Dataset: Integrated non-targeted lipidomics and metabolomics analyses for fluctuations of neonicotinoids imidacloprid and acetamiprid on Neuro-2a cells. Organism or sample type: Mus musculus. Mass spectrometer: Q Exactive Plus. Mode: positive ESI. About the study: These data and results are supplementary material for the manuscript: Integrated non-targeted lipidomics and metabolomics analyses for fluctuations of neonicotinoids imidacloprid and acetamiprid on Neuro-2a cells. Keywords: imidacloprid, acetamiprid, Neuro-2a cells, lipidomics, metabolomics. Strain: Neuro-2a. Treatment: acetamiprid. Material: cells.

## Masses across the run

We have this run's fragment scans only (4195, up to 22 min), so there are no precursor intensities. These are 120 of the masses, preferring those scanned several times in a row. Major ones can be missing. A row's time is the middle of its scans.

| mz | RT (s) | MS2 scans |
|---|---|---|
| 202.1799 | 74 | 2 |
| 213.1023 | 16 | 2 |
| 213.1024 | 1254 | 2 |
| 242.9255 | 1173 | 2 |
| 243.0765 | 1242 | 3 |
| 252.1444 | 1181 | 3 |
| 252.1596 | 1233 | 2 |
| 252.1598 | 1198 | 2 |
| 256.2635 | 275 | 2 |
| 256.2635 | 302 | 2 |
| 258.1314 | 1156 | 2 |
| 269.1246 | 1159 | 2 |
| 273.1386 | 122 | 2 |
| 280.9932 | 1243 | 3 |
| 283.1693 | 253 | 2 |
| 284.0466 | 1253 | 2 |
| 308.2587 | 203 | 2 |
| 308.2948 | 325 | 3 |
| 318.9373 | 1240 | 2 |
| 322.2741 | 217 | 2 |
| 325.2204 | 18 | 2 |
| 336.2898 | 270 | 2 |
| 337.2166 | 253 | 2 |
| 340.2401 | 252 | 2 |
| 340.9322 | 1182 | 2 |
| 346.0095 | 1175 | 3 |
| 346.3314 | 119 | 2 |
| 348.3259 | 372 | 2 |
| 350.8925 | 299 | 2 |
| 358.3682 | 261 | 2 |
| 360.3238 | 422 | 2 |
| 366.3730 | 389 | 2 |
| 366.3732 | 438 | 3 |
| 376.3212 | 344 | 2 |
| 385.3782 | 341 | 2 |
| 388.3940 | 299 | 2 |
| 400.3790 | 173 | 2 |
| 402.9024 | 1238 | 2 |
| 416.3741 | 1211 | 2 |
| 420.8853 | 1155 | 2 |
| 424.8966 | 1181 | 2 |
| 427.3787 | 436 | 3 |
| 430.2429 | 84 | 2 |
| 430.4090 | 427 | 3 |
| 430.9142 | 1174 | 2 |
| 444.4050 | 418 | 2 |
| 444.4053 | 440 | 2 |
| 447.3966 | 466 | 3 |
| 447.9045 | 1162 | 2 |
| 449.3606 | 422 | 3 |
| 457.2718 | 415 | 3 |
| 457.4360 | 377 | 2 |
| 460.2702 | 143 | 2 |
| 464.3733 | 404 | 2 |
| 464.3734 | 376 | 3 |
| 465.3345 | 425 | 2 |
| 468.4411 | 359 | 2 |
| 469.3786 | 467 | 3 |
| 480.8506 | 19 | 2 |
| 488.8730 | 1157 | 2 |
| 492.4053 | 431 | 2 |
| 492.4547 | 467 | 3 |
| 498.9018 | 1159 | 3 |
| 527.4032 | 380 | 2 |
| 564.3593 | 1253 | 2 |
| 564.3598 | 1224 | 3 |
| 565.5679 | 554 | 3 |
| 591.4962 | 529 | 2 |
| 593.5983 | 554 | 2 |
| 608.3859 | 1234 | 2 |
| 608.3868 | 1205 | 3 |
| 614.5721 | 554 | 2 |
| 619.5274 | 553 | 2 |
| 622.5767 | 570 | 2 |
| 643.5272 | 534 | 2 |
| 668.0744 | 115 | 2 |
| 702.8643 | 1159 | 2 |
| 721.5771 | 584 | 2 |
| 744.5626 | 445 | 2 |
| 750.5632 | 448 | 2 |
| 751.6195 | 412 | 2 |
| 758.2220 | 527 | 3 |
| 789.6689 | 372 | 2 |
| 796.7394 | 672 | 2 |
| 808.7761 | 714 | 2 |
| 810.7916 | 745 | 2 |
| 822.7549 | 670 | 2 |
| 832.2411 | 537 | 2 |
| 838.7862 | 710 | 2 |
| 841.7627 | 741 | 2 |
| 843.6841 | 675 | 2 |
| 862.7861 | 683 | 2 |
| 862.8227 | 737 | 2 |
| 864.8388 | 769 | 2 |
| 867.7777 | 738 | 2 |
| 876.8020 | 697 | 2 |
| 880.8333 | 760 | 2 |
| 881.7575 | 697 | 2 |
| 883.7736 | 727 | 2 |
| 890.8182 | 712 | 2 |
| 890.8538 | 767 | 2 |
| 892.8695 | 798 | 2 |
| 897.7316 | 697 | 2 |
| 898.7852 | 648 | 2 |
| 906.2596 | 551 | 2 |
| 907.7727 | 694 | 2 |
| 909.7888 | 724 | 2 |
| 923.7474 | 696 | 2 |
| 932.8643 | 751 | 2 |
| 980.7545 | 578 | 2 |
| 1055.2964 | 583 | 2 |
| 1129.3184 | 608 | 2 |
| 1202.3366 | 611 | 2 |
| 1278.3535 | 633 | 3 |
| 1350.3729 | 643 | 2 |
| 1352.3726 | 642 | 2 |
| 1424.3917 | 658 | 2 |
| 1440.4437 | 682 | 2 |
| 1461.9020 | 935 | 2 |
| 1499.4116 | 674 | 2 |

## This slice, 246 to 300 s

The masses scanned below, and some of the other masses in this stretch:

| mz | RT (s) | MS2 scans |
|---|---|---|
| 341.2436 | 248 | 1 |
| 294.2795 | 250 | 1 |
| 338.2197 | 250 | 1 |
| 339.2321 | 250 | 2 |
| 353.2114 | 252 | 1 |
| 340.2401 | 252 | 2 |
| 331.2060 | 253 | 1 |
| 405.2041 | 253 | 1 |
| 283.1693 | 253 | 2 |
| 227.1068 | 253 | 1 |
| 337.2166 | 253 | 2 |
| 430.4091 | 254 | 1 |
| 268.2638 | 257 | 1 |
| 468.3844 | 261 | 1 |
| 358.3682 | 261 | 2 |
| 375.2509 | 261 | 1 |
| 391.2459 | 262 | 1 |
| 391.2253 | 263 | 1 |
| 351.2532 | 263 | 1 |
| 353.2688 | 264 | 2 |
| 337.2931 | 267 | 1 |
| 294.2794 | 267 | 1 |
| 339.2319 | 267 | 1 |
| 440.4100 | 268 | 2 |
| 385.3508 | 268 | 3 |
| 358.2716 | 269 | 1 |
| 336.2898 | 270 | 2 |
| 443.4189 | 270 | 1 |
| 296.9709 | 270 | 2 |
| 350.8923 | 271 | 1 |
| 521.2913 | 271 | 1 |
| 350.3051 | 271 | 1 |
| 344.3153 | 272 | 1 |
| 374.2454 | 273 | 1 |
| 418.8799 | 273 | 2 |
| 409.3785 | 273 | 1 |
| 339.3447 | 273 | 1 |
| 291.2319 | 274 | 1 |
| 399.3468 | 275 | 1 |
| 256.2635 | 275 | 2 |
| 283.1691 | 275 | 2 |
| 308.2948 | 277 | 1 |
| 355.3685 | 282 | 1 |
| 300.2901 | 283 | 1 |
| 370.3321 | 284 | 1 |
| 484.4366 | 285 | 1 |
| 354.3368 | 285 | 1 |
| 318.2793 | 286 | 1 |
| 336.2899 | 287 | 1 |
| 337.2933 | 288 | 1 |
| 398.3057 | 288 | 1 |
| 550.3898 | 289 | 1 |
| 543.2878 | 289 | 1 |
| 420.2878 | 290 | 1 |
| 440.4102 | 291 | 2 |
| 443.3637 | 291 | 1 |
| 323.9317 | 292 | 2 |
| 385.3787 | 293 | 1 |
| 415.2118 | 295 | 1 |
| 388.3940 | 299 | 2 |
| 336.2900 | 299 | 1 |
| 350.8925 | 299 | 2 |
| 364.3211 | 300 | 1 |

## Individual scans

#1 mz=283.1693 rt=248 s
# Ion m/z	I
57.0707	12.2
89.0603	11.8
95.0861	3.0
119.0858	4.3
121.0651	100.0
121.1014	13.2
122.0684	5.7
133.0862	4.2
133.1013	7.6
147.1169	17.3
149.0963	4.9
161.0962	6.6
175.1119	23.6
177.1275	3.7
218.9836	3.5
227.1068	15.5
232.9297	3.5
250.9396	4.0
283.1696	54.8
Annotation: Composition C19H23O2+; not identified further.
Peak formulas, by exact mass: 57.0707: C4H9+ | 119.0858: C9H11+ | 121.0651: C8H9O+ | 121.1014: C9H13+ | 133.1013: C10H13+ | 147.1169: C11H15+ | 149.0963: C10H13O+ | 161.0962: C11H13O+ | 175.1119: C12H15O+ | 227.1068: C15H15O2+ (loss of C4H8) | 283.1696: C19H23O2+ (precursor)

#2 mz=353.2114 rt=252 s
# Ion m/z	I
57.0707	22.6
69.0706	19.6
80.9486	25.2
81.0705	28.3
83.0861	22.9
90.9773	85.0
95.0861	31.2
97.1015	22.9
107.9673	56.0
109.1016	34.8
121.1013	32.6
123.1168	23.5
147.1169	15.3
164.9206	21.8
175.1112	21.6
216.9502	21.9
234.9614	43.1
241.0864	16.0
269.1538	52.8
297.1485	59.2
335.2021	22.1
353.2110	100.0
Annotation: C23H29O3+; most likely C23H28O3 as [M+H]+. No structure assigned.
Peak formulas, by exact mass: 57.0707: C4H9+ | 69.0706: C5H9+ | 81.0705: C6H9+ | 83.0861: C6H11+ | 95.0861: C7H11+ | 97.1015: C7H13+ | 109.1016: C8H13+ | 121.1013: C9H13+ | 147.1169: C11H15+ | 241.0864: C15H13O3+ | 269.1538: C18H21O2+ (loss of C5H8O) | 297.1485: C19H21O3+ (loss of C4H8) | 335.2021: C23H27O2+ (loss of H2O) | 353.2110: C23H29O3+ (precursor)

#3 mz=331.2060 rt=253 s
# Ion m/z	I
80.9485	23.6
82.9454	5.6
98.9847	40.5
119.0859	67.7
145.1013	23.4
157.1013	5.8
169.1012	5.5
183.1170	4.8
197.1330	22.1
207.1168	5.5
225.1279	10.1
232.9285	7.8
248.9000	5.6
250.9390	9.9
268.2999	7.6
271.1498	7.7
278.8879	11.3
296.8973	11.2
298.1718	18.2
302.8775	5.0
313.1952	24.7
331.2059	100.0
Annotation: C24H27O+; most likely C24H26O as [M+H]+. No structure assigned.
Ranked candidates for C24H26O [M+H]+: 2,6-bis[(3,4-dimethylphenyl)methylidene]cyclohexan-1-one, Cc1ccc(C=C2CCCC(=Cc3ccc(C)c(C)c3)C2=O)cc1C: 0.19 | 2,6-bis[(2,4-dimethylphenyl)methylidene]cyclohexan-1-one, Cc1ccc(C=C2CCCC(=Cc3ccc(C)cc3C)C2=O)c(C)c1: 0.05 | Cc1cc(C)cc(C=C2CCCC(=Cc3cc(C)cc(C)c3)C2=O)c1 (in silico): 0.04 | none of these: 0.72
Peak formulas, by exact mass: 119.0859: C9H11+ | 145.1013: C11H13+ | 157.1013: C12H13+ | 169.1012: C13H13+ | 183.1170: C14H15+ | 197.1330: C15H17+ | 207.1168: C16H15+ | 225.1279: C16H17O+ | 271.1498: C21H19+ (loss of C3H8O) | 298.1718: C23H22+• | 313.1952: C24H25+ (loss of H2O) | 331.2059: C24H27O+ (precursor)

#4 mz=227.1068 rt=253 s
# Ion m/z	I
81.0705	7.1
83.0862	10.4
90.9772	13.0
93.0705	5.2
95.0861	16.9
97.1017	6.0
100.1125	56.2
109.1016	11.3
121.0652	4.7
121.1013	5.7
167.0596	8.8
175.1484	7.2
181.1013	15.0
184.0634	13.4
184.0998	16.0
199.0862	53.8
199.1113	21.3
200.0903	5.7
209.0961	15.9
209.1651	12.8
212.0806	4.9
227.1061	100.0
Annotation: Ion formula probably C15H15O2+. This spectrum alone may not be enough to confirm it.

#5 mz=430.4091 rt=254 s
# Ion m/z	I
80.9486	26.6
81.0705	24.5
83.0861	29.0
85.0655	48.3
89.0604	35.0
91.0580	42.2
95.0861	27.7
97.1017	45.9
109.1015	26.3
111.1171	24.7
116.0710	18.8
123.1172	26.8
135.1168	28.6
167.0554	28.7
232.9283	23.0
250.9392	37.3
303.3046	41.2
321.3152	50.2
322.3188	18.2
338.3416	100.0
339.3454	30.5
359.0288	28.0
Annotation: Low-mass fragments fit 135.1168 C10H15+, 116.0710 C5H10NO2+, 111.1171 C8H15+, 109.1015 C8H13+, 97.1017 C7H13+, 95.0861 C7H11+, 89.0604 C4H9O2+, 85.0655 C5H9O+, 83.0861 C6H11+, 81.0705 C6H9+.

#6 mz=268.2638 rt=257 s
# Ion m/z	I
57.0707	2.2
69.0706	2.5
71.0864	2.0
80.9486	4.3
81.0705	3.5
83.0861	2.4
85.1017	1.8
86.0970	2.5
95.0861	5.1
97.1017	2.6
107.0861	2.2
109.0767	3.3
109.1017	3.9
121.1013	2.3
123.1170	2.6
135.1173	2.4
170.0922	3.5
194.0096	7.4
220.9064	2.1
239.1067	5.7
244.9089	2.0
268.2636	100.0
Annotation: Low-mass fragments fit 109.1017 C8H13+, 97.1017 C7H13+, 95.0861 C7H11+, 86.0970 C5H12N+, 85.1017 C6H13+, 83.0861 C6H11+, 81.0705 C6H9+, 69.0706 C5H9+.

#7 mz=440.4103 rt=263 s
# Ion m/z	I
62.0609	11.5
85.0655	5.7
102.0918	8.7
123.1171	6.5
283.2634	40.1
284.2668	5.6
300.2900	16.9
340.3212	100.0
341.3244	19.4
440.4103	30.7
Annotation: C27H54NO3+; most likely C27H53NO3 as [M+H]+. No structure assigned.
Ranked candidates for C27H53NO3 [M+H]+: CCCCCCCCCCCCCCCC(=O)OCCN1C(C)(C)CC(O)CC1(C)C (in silico): 0.20 | none of these: 0.80
Peak formulas, by exact mass: 62.0609: C2H8NO+ | 85.0655: C5H9O+ | 102.0918: C5H12NO+ | 283.2634: C18H35O2+ | 300.2900: C18H38NO2+ | 340.3212: C21H42NO2+ | 440.4103: C27H54NO3+ (precursor)

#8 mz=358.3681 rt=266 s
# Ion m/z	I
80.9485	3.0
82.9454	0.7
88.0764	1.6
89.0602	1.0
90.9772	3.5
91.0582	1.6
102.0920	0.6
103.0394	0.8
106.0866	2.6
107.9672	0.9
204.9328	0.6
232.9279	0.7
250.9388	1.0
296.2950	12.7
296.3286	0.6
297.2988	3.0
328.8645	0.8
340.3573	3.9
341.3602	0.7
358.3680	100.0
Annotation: Composition C22H48NO2+; not identified further.
Peak formulas, by exact mass: 296.2950: C19H38NO+ | 340.3573: C22H46NO+ (loss of H2O) | 358.3680: C22H48NO2+ (precursor)

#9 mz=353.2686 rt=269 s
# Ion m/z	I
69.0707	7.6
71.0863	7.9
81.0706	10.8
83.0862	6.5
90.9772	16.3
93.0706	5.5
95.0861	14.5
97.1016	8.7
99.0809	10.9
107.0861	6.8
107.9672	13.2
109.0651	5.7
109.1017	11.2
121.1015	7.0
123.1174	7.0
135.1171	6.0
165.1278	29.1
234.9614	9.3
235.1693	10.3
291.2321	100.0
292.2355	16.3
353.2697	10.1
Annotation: C21H37O4+; most likely C21H36O4 as [M+H]+. No structure assigned.
Ranked candidates for C21H36O4 [M+H]+: CCCCCc1cc(C)c(CCCCCCCCC(=O)OCCO)o1 (in silico): 0.15 | CCCCc1oc(CCCCCCCCC(=O)OCCO)c(C)c1C (in silico): 0.03 | none of these: 0.82
Peak formulas, by exact mass: 69.0707: C5H9+ | 71.0863: C5H11+ | 81.0706: C6H9+ | 83.0862: C6H11+ | 93.0706: C7H9+ | 95.0861: C7H11+ | 97.1016: C7H13+ | 99.0809: C6H11O+ | 107.0861: C8H11+ | 109.0651: C7H9O+ | 109.1017: C8H13+ | 121.1015: C9H13+ | 135.1171: C10H15+ | 165.1278: C11H17O+ | 235.1693: C15H23O2+ | 291.2321: C19H31O2+ (loss of C2H6O2) | 353.2697: C21H37O4+ (precursor)

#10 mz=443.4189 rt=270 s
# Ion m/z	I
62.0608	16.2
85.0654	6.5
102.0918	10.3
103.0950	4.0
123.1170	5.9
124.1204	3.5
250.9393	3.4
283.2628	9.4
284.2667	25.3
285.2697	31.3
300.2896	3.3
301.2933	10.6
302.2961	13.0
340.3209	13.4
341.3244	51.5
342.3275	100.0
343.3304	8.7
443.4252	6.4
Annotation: Low-mass fragments fit 102.0918 C5H12NO+, 85.0654 C5H9O+.

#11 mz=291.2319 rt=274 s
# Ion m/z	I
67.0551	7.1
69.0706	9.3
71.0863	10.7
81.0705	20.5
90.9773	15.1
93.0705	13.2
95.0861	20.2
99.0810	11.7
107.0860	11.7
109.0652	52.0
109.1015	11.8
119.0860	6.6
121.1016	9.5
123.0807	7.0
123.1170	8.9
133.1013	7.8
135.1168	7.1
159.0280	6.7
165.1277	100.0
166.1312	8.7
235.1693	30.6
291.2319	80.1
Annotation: Composition C19H31O2+; not identified further.
Peak formulas, by exact mass: 67.0551: C5H7+ | 69.0706: C5H9+ | 71.0863: C5H11+ | 81.0705: C6H9+ | 93.0705: C7H9+ | 95.0861: C7H11+ | 99.0810: C6H11O+ | 107.0860: C8H11+ | 109.0652: C7H9O+ | 109.1015: C8H13+ | 119.0860: C9H11+ | 121.1016: C9H13+ | 123.0807: C8H11O+ | 133.1013: C10H13+ | 135.1168: C10H15+ | 165.1277: C11H17O+ | 235.1693: C15H23O2+ (loss of C4H8) | 291.2319: C19H31O2+ (precursor)

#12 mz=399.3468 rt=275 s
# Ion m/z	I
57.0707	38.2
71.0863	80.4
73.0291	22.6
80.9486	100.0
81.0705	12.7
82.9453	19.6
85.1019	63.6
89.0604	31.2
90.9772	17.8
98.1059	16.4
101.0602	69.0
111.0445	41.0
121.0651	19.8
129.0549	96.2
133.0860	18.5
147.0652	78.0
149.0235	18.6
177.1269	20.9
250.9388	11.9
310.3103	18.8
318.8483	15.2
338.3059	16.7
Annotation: C24H47O4+; most likely C24H46O4 as [M+H]+. No structure assigned.
Ranked candidates for C24H46O4 [M+H]+: bis(7-methyloctyl) hexanedioate, CC(C)CCCCCCOC(=O)CCCCC(=O)OCCCCCCC(C)C: 0.17 | 6-(16-methylheptadecoxy)-6-oxohexanoic acid, CC(C)CCCCCCCCCCCCCCCOC(=O)CCCCC(=O)O: 0.05 | dinonyl hexanedioate, CCCCCCCCCOC(=O)CCCCC(=O)OCCCCCCCCC: 0.03 | 6-octadecoxy-6-oxohexanoic acid, CCCCCCCCCCCCCCCCCCOC(=O)CCCCC(=O)O: 0.03 | none of these: 0.72
Peak formulas, by exact mass: 57.0707: C4H9+ | 71.0863: C5H11+ | 73.0291: C3H5O2+ | 81.0705: C6H9+ | 85.1019: C6H13+ | 101.0602: C5H9O2+ | 111.0445: C6H7O2+ | 121.0651: C8H9O+ | 129.0549: C6H9O3+ | 147.0652: C6H11O4+ | 177.1269: C12H17O+

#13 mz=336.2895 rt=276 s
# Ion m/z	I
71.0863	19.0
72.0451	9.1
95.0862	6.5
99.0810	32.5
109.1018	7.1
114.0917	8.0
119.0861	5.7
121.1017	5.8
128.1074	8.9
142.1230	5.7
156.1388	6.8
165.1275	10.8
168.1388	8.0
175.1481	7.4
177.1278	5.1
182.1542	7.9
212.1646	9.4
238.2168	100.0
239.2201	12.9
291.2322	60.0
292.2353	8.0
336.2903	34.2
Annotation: C21H38NO2+; most likely C21H37NO2 as [M+H]+. No structure assigned.
Peak formulas, by exact mass: 71.0863: C5H11+ | 72.0451: C3H6NO+ | 95.0862: C7H11+ | 99.0810: C6H11O+ | 109.1018: C8H13+ | 114.0917: C6H12NO+ | 119.0861: C9H11+ | 121.1017: C9H13+ | 128.1074: C7H14NO+ | 142.1230: C8H16NO+ | 156.1388: C9H18NO+ | 165.1275: C11H17O+ | 168.1388: C10H18NO+ | 175.1481: C13H19+ | 177.1278: C12H17O+ | 182.1542: C11H20NO+ | 212.1646: C12H22NO2+ | 238.2168: C15H28NO+ (loss of C6H10O) | 291.2322: C19H31O2+ (loss of C2H7N) | 336.2903: C21H38NO2+ (precursor)

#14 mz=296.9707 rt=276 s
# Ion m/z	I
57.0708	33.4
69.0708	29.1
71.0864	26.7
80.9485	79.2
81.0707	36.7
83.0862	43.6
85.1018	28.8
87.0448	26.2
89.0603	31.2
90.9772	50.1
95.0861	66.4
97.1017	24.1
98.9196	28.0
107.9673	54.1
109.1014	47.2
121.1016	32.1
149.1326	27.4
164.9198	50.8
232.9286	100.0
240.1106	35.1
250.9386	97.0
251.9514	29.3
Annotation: Low-mass fragments fit 95.0861 C7H11+, 89.0603 C4H9O2+, 87.0448 C4H7O2+, 85.1018 C6H13+, 83.0862 C6H11+.

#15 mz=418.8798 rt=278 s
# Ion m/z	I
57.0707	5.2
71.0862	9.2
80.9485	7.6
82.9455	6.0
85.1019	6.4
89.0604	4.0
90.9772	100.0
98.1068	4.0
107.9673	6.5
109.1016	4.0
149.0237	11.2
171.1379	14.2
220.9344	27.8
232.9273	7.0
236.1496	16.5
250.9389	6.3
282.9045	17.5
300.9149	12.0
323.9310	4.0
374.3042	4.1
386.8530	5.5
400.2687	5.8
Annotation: Reads as inorganic or metal-containing ion.

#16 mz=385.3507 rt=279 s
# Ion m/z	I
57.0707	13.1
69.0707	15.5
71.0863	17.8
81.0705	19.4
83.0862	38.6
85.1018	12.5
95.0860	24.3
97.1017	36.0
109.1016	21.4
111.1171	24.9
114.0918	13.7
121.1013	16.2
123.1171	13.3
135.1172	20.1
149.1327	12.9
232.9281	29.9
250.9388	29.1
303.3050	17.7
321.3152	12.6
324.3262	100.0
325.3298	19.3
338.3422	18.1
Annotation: Composition C23H46NO3+; not identified further. The selected precursor is its M+1 isotope peak.

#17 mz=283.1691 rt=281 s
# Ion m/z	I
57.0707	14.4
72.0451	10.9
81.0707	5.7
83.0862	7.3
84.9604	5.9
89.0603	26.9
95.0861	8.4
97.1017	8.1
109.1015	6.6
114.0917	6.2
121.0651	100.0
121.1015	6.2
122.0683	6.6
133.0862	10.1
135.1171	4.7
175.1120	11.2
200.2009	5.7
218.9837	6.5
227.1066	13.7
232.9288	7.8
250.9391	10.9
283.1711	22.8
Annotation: Composition C19H23O2+; not identified further.
Peak formulas, by exact mass: 57.0707: C4H9+ | 81.0707: C6H9+ | 83.0862: C6H11+ | 95.0861: C7H11+ | 97.1017: C7H13+ | 109.1015: C8H13+ | 121.0651: C8H9O+ | 121.1015: C9H13+ | 135.1171: C10H15+ | 175.1120: C12H15O+ | 227.1066: C15H15O2+ (loss of C4H8) | 283.1711: C19H23O2+ (precursor)

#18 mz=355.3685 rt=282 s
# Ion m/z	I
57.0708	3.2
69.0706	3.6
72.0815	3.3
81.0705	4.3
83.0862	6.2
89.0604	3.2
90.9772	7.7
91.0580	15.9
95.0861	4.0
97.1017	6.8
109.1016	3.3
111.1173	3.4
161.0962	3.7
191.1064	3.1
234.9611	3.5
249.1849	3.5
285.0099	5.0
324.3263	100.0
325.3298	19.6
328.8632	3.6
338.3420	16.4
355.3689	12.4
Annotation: C22H47N2O+; most likely C22H46N2O as [M+H]+. No structure assigned.
Ranked candidates for C22H46N2O [M+H]+: N-[3-(methylamino)propyl]octadecanamide, CCCCCCCCCCCCCCCCCC(=O)NCCCNC: 0.18 | none of these: 0.82
Peak formulas, by exact mass: 81.0705: C6H9+ | 83.0862: C6H11+ | 97.1017: C7H13+ | 324.3263: C21H42NO+ (loss of CH5N) | 338.3420: C22H44NO+ (loss of NH3) | 355.3689: C22H47N2O+ (precursor)

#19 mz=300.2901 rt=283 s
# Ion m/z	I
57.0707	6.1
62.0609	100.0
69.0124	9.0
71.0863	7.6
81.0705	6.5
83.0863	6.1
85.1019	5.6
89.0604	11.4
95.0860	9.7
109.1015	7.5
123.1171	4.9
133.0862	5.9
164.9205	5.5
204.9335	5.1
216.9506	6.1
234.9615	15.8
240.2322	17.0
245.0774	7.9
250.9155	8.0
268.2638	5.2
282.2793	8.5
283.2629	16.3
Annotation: Fragments are those of a N-acylethanolamine. Mass fits NAE 16:0, C18H37NO2, as [M+H]+.
Peak formulas, by exact mass: 57.0707: C4H9+ | 62.0609: C2H8NO+ | 71.0863: C5H11+ | 81.0705: C6H9+ | 83.0863: C6H11+ | 85.1019: C6H13+ | 95.0860: C7H11+ | 109.1015: C8H13+ | 240.2322: C15H30NO+ (loss of C3H8O) | 268.2638: C17H34NO+ (loss of CH4O) | 282.2793: C18H36NO+ (loss of H2O)

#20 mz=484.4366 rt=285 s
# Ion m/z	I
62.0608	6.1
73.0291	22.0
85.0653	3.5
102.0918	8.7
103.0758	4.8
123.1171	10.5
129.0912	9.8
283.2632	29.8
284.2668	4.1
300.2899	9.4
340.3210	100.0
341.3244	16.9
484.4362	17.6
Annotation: Ion formula probably C29H58NO4+.
Peak formulas, by exact mass: 62.0608: C2H8NO+ | 73.0291: C3H5O2+ | 102.0918: C5H12NO+ | 103.0758: C5H11O2+ | 129.0912: C7H13O2+ | 283.2632: C18H35O2+ | 300.2899: C18H38NO2+ | 340.3210: C21H42NO2+ | 484.4362: C29H58NO4+ (precursor)

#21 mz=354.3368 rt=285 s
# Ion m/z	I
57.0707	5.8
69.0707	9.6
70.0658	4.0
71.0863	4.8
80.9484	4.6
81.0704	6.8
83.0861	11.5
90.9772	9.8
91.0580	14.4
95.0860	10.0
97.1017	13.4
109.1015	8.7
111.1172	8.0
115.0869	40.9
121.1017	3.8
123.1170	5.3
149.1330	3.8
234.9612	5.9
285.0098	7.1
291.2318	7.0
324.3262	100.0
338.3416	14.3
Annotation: Ion formula probably C22H44NO2+.
Peak formulas, by exact mass: 57.0707: C4H9+ | 69.0707: C5H9+ | 71.0863: C5H11+ | 81.0704: C6H9+ | 83.0861: C6H11+ | 95.0860: C7H11+ | 97.1017: C7H13+ | 109.1015: C8H13+ | 111.1172: C8H15+ | 324.3262: C21H42NO+ (loss of CH2O)

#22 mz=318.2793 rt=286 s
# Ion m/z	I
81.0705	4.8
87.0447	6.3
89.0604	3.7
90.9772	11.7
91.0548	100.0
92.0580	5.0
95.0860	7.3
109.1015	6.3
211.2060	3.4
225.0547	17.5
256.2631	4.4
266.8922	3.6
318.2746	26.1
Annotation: Composition C21H36NO+; not identified further.
Peak formulas, by exact mass: 81.0705: C6H9+ | 91.0548: C7H7+ | 95.0860: C7H11+ | 109.1015: C8H13+

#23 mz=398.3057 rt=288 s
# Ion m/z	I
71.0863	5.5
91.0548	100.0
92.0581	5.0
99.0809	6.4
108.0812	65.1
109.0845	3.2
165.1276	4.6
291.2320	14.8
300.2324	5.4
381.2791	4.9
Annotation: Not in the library, but it fragments like FA 18:2 amide of benzylamine offset by +27.9949 = +CO. That gives C26H39NO2 ([M+H]+). The link is tentative.
Peak formulas, by exact mass: 91.0548: C7H7+ | 108.0812: C7H10N+ | 165.1276: C11H17O+ | 291.2320: C19H31O2+ | 300.2324: C20H30NO+ (loss of C6H10O)

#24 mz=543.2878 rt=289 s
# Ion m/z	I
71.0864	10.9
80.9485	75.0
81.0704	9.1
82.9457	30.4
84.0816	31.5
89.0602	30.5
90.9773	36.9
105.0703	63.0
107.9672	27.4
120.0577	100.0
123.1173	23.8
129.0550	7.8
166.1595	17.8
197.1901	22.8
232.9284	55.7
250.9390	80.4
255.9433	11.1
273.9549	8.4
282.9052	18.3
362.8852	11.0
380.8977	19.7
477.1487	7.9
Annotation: Low-mass fragments fit 166.1595 C11H20N+, 129.0550 C6H9O3+, 105.0703 C8H9+, 89.0602 C4H9O2+, 81.0704 C6H9+.

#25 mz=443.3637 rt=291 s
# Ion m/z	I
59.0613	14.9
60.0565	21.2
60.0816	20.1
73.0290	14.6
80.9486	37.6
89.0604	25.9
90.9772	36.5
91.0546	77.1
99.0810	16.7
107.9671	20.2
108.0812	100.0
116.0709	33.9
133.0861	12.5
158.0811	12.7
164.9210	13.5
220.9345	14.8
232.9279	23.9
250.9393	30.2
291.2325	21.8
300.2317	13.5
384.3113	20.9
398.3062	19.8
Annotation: Losses from the precursor: C2H7N to 398.3062. Low-mass fragments fit 133.0861 C6H13O3+, 116.0709 C5H10NO2+, 108.0812 C7H10N+, 99.0810 C6H11O+, 91.0546 C7H7+, 89.0604 C4H9O2+, 73.0290 C3H5O2+.

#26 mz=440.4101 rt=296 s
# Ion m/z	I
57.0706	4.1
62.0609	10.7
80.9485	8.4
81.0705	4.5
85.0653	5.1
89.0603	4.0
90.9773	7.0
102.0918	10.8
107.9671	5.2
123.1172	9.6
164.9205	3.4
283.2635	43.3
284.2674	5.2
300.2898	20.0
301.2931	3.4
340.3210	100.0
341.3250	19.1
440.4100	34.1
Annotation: C27H54NO3+; most likely C27H53NO3 as [M+H]+. No structure assigned.
Ranked candidates for C27H53NO3 [M+H]+: CCCCCCCCCCCCCCCC(=O)OCCN1C(C)(C)CC(O)CC1(C)C (in silico): 0.20 | none of these: 0.80
Peak formulas, by exact mass: 57.0706: C4H9+ | 62.0609: C2H8NO+ | 81.0705: C6H9+ | 85.0653: C5H9O+ | 102.0918: C5H12NO+ | 283.2635: C18H35O2+ | 300.2898: C18H38NO2+ | 340.3210: C21H42NO2+ | 440.4100: C27H54NO3+ (precursor)

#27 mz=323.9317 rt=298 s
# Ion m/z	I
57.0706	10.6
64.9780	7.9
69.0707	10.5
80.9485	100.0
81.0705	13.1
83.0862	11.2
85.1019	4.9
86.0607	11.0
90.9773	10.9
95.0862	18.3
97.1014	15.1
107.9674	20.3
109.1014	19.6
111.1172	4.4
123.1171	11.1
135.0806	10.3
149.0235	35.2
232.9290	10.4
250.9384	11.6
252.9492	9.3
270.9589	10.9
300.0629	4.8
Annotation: Reads as inorganic or metal-containing ion. This scan alone may not settle the call.

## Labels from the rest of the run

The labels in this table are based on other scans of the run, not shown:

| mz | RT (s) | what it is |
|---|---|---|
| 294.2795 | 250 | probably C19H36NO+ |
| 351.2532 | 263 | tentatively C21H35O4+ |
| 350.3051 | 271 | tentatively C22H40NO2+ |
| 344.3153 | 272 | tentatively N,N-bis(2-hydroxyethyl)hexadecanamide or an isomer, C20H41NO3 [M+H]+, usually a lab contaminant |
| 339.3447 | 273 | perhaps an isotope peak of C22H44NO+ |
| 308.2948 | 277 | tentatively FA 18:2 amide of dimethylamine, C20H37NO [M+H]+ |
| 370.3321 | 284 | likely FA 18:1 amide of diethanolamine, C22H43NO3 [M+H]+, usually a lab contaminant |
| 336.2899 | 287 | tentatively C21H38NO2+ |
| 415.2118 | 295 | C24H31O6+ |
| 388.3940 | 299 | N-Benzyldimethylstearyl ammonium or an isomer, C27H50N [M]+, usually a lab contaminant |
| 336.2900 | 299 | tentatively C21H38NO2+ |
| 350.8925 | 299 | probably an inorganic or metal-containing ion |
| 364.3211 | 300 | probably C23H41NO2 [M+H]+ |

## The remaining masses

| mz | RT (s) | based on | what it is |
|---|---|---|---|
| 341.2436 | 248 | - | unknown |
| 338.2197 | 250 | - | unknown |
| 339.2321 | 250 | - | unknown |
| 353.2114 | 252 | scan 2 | probably C23H28O3 [M+H]+ |
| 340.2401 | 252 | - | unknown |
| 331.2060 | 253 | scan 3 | probably C24H26O [M+H]+ |
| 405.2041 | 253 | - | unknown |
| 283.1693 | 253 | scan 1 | C19H23O2+ |
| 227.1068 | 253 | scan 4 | tentatively C15H15O2+ |
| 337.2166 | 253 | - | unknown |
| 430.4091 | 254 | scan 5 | unknown |
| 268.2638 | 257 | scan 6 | unknown |
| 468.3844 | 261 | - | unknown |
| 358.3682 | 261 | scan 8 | C22H48NO2+ |
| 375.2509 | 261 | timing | probably [M+Na]+ of the molecule that gives 353.2688 (C21H36O4) |
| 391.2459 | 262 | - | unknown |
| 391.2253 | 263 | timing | probably [M+K]+ of the molecule that gives 353.2688 (C21H36O4) |
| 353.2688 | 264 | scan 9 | probably C21H36O4 [M+H]+ |
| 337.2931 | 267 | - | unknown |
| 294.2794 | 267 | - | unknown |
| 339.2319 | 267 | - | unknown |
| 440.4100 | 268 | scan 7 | probably C27H53NO3 [M+H]+ |
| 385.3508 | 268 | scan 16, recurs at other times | perhaps an isotope peak of C23H46NO3+ (perhaps background, or a peak's tail) |
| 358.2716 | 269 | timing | probably [M+Na]+ of the molecule that gives 336.2898 (C21H37NO2) |
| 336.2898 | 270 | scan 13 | probably C21H37NO2 [M+H]+ |
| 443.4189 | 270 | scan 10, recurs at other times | unknown (perhaps background, or a peak's tail) |
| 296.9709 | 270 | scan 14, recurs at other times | unknown (perhaps background, or a peak's tail) |
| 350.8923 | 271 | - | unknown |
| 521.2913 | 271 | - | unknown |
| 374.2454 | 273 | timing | probably [M+K]+ of the molecule that gives 336.2898 (C21H37NO2) |
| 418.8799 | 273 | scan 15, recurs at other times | probably an inorganic or metal-containing ion (perhaps background, or a peak's tail) |
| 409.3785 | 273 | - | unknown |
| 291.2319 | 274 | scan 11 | C19H31O2+ |
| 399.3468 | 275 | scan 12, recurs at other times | probably C24H46O4 [M+H]+ (perhaps background, or a peak's tail) |
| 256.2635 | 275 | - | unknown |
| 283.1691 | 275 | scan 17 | C19H23O2+ |
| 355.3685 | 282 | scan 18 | probably C22H46N2O [M+H]+ |
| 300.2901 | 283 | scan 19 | NAE 16:0, C18H37NO2 [M+H]+ |
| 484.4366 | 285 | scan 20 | tentatively C29H58NO4+ |
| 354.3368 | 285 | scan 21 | tentatively C22H44NO2+ |
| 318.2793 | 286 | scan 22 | C21H36NO+ |
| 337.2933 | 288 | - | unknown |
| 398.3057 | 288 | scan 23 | probably C26H39NO2 [M+H]+ |
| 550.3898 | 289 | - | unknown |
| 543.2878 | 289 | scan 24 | unknown |
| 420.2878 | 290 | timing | probably [M+Na]+ of the molecule that gives 398.3057 (C26H39NO2) |
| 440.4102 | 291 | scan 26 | probably C27H53NO3 [M+H]+ |
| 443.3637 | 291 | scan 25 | unknown |
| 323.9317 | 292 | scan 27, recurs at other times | probably an inorganic or metal-containing ion (perhaps background, or a peak's tail) |
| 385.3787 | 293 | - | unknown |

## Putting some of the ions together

- At 264 s, 3 masses probably come from one molecule, C21H36O4: 353.2688 [M+H]+, 375.2509 [M+Na]+ and 391.2253 [M+K]+.
- At 270 s, 3 masses probably come from one molecule, C21H37NO2: 336.2898 [M+H]+, 358.2716 [M+Na]+ and 374.2454 [M+K]+.
- At 288 s, 2 masses probably come from one molecule, C26H39NO2: 398.3057 [M+H]+ and 420.2878 [M+Na]+.